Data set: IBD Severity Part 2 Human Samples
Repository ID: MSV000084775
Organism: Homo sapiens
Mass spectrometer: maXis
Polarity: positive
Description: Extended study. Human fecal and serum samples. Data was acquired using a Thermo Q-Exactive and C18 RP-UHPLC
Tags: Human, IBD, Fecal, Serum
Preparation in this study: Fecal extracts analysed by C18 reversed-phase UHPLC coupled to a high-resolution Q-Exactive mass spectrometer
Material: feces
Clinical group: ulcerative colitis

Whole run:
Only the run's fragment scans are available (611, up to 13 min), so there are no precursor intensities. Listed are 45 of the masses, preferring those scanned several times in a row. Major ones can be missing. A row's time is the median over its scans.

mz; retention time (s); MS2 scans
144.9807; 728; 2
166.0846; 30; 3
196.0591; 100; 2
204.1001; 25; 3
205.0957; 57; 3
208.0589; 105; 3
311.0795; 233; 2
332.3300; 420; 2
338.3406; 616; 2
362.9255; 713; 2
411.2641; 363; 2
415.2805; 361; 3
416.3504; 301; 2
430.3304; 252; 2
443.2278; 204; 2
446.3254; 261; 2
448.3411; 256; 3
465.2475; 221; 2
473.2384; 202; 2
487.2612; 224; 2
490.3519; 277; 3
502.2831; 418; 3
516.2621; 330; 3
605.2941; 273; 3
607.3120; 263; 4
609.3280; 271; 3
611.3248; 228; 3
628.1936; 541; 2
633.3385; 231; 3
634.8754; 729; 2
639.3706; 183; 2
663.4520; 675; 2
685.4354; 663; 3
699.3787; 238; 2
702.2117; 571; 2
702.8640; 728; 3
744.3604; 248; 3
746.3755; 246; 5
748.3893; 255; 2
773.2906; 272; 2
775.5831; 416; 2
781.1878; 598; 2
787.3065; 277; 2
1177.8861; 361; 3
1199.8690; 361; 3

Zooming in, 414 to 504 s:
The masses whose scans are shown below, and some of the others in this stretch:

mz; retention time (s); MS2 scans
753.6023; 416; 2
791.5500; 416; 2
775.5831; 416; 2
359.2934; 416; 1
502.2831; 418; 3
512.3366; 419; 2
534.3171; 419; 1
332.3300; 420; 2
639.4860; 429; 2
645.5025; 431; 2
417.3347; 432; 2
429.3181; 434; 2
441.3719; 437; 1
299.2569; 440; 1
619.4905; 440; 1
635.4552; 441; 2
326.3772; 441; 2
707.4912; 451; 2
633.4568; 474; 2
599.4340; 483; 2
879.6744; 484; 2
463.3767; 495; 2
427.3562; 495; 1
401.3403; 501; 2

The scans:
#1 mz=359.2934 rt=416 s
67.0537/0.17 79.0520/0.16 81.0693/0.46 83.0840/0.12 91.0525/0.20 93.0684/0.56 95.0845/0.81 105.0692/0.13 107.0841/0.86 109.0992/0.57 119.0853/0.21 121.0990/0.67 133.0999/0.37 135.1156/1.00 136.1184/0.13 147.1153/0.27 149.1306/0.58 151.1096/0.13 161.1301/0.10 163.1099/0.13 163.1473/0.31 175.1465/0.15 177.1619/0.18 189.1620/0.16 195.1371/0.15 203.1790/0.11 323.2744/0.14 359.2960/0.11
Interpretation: Composition C24H39O2+; not identified further. Estimated probability 1.00.
Fragment ions: 203.1790 C15H23+ (loss of C9H16O2); 195.1371 C12H19O2+ (loss of C12H20); 189.1620 C14H21+ (loss of C10H18O2); 177.1619 C13H21+ (loss of C11H18O2); 175.1465 C13H19+ (loss of C11H20O2); 163.1473 C12H19+ (loss of C12H20O2); 163.1099 C11H15O+ (loss of C13H24O); 161.1301 C12H17+ (loss of C12H22O2); 151.1096 C10H15O+; 149.1306 C11H17+; 147.1153 C11H15+; 135.1156 C10H15+; 133.0999 C10H13+; 121.0990 C9H13+; 119.0853 C9H11+; 109.0992 C8H13+; 107.0841 C8H11+; 105.0692 C8H9+; 95.0845 C7H11+; 93.0684 C7H9+; 91.0525 C7H7+; 83.0840 C6H11+; 81.0693 C6H9+; 67.0537 C5H7+

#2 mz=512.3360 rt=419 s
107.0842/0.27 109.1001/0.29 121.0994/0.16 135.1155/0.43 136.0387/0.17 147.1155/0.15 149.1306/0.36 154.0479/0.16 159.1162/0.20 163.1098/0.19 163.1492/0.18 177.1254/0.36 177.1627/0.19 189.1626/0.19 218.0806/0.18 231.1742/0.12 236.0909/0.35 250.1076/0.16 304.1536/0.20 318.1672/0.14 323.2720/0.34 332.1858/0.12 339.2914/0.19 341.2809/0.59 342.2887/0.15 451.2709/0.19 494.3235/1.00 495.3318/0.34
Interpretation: Composition C31H46NO5+; not identified further. Estimated probability 1.00. Likely class: Steroids and steroid derivatives.
Fragment ions: 495.3318 C31H45NO4+•; 494.3235 C31H44NO4+ (loss of H2O); 451.2709 C28H37NO4+•; 342.2887 C24H38O+•; 341.2809 C24H37O+ (loss of C7H9NO4); 339.2914 C24H37N+•; 323.2720 C24H35+ (loss of C7H11NO5); 318.1672 C18H24NO4+ (loss of C13H22O); 304.1536 C17H22NO4+; 236.0909 C12H14NO4+; 218.0806 C12H12NO3+; 189.1626 C14H21+; 177.1627 C13H21+; 177.1254 C12H17O+; 163.1098 C11H15O+; 159.1162 C12H15+; 154.0479 C7H8NO3+; 149.1306 C11H17+; 147.1155 C11H15+; 136.0387 C7H6NO2+; 135.1155 C10H15+; 121.0994 C9H13+; 109.1001 C8H13+; 107.0842 C8H11+

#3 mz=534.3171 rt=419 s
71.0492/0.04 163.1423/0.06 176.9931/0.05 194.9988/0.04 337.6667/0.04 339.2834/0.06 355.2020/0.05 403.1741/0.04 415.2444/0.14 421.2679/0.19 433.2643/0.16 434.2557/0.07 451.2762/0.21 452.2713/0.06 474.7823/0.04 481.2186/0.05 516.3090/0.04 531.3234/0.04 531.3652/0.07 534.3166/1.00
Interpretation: Likely formula C31H45NO5 ([M+Na]+, ion C31H45NNaO5+). Estimated probability 0.91. Likely class: Steroids and steroid derivatives. Another ion of the same compound would help confirm this.
Fragment ions: 534.3166 C31H45NNaO5+ precursor; 452.2713 C26H39NNaO4+ (loss of C5H6O); 451.2762 C27H40NaO4+ (loss of C4H5NO); 355.2020 C24H28NaO+ (loss of C7H17NO4); 71.0492 C4H7O+

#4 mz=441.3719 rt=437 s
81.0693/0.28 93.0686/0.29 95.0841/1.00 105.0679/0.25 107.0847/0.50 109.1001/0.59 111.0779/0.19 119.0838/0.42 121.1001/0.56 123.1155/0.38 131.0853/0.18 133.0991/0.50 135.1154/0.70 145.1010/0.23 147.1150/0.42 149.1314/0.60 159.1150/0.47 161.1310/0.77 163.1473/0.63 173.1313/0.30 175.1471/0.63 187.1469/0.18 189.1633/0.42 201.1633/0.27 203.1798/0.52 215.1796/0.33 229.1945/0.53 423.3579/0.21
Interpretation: Level 2: Soyaspongenol C | C30H48O2 | [M+H]+ | CC1(C)C=CC2(C)CCC3(C)C(=CCC4C5(C)CCC(O)C(C)(CO)C5CCC43C)C2C1. Belongs to Lipids and lipid-like molecules > Prenol lipids.
Fragment ions: 423.3579 C30H47O+ (loss of H2O); 229.1945 C17H25+; 201.1633 C15H21+; 189.1633 C14H21+; 187.1469 C14H19+; 175.1471 C13H19+; 173.1313 C13H17+; 163.1473 C12H19+; 161.1310 C12H17+; 159.1150 C12H15+; 149.1314 C11H17+; 147.1150 C11H15+; 145.1010 C11H13+; 135.1154 C10H15+; 133.0991 C10H13+; 131.0853 C10H11+; 123.1155 C9H15+; 121.1001 C9H13+; 119.0838 C9H11+; 109.1001 C8H13+; 107.0847 C8H11+; 105.0679 C8H9+; 95.0841 C7H11+; 93.0686 C7H9+; 81.0693 C6H9+

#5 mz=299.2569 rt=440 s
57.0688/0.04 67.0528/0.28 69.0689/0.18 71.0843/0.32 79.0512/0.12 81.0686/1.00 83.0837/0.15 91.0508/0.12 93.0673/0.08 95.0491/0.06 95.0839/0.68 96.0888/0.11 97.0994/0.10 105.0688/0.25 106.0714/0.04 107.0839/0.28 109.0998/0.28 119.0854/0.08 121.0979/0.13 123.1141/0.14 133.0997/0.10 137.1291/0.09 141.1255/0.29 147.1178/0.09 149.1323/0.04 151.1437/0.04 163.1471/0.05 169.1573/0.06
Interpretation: Likely formula C18H34O3 ([M+H]+, ion C18H35O3+). Estimated probability 0.80. Likely class: Fatty Acyls.
Fragment ions: 169.1573 C11H21O+ (loss of C7H14O2); 163.1471 C12H19+; 141.1255 C9H17O+ (loss of C9H18O2); 133.0997 C10H13+; 119.0854 C9H11+; 109.0998 C8H13+ (loss of C10H22O3); 107.0839 C8H11+; 105.0688 C8H9+; 97.0994 C7H13+; 95.0839 C7H11+; 95.0491 C6H7O+; 83.0837 C6H11+; 81.0686 C6H9+; 71.0843 C5H11+; 69.0689 C5H9+; 67.0528 C5H7+; 57.0688 C4H9+
Ranked candidates for C18H34O3 [M+H]+: 9-Oxooctadecanoic acid, CCCCCCCCCC(=O)CCCCCCCC(=O)O, p=0.46; 10-Oxooctadecanoic acid, CCCCCCCCC(=O)CCCCCCCCC(=O)O, p=0.05; FA 18:1+1O, CCCCCCCCC1OC1CCCCCCCC(=O)O, p=0.04; none of these, p=0.45

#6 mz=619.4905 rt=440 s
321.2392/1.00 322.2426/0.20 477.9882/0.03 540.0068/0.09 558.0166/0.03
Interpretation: Appears at about the same time as scan 5, and together they fit one molecule, C18H34O3, as [M+H]+ there and [2M+Na]+ here. The ion is then C36H68NaO6+.

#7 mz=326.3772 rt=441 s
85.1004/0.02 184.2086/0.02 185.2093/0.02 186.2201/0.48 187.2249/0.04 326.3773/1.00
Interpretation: [M]+ of C22H48N: Didecyl-dimethylammonium, CCCCCCCCCC[N+](C)(C)CCCCCCCCCC, or an isomer much like it. Estimated probability 0.96.
Fragment ions: 326.3773 C22H48N+ precursor; 186.2201 C12H28N+ (loss of C10H20)

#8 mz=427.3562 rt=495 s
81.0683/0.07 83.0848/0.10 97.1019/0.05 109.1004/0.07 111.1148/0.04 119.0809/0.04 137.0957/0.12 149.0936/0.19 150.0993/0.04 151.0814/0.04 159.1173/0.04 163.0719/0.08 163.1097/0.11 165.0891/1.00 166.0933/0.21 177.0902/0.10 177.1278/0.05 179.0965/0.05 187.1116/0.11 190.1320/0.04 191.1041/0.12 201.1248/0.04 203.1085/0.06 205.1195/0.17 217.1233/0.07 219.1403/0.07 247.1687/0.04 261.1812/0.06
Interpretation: Composition C29H47O2+; not identified further. Estimated probability 0.94. Likely class: Prenol lipids.
Fragment ions: 261.1812 C17H25O2+ (loss of C12H22); 247.1687 C16H23O2+ (loss of C13H24); 205.1195 C13H17O2+; 201.1248 C14H17O+; 191.1041 C12H15O2+; 177.0902 C11H13O2+; 165.0891 C10H13O2+; 163.1097 C11H15O+; 149.0936 C10H13O+; 137.0957 C9H13O+; 111.1148 C8H15+; 109.1004 C8H13+; 83.0848 C6H11+; 81.0683 C6H9+
Ranked candidates for C29H46O2 [M+H]+: CC(C)=CCCC(C)=CCCC(C)CCCC1(C)CCc2c(C)c(O)c(C)c(C)c2O1, p=0.48; none of these, p=0.52

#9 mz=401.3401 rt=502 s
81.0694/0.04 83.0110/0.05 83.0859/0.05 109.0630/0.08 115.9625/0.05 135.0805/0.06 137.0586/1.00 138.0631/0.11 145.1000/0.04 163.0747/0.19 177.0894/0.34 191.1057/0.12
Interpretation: Composition C27H45O2+; not identified further. Estimated probability 0.99. Likely class: Prenol lipids.
Fragment ions: 191.1057 C12H15O2+; 177.0894 C11H13O2+; 163.0747 C10H11O2+; 137.0586 C8H9O2+; 109.0630 C7H9O+; 83.0859 C6H11+; 83.0110 C4H3O2+; 81.0694 C6H9+

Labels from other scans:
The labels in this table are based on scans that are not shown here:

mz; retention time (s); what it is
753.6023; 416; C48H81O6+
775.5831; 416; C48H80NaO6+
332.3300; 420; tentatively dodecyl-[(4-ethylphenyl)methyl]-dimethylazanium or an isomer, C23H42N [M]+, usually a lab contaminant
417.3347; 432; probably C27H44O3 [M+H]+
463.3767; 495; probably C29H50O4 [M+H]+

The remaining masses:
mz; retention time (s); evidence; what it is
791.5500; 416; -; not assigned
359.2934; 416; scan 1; C24H39O2+
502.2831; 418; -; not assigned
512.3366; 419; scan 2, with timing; probably [M+H]+ of the molecule that gives 534.3171 (C31H45NO5)
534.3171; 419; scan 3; probably C31H45NO5 [M+Na]+
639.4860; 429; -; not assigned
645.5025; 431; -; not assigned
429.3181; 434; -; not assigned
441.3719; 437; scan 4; putatively Soyaspongenol C, C30H48O2 [M+H]+
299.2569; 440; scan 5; probably C18H34O3 [M+H]+
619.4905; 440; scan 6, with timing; probably [2M+Na]+ of the molecule that gives 299.2569 (C18H34O3)
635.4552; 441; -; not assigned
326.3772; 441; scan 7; Didecyl-dimethylammonium or an isomer, C22H48N [M]+, usually a lab contaminant
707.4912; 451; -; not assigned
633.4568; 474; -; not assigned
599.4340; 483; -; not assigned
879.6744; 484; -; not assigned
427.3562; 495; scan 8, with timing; probably [M+H-2H2O]+ of the molecule that gives 463.3767 (C29H50O4)
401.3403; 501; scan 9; C27H45O2+

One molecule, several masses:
- At 419 s, 2 masses probably come from one molecule, C31H45NO5: 534.3171 [M+Na]+ and 512.3366 [M+H]+.
- At 440 s, 2 masses probably come from one molecule, C18H34O3: 299.2569 [M+H]+ and 619.4905 [2M+Na]+.
- At 495 s, 2 masses probably come from one molecule, C29H50O4: 463.3767 [M+H]+ and 427.3562 [M+H-2H2O]+.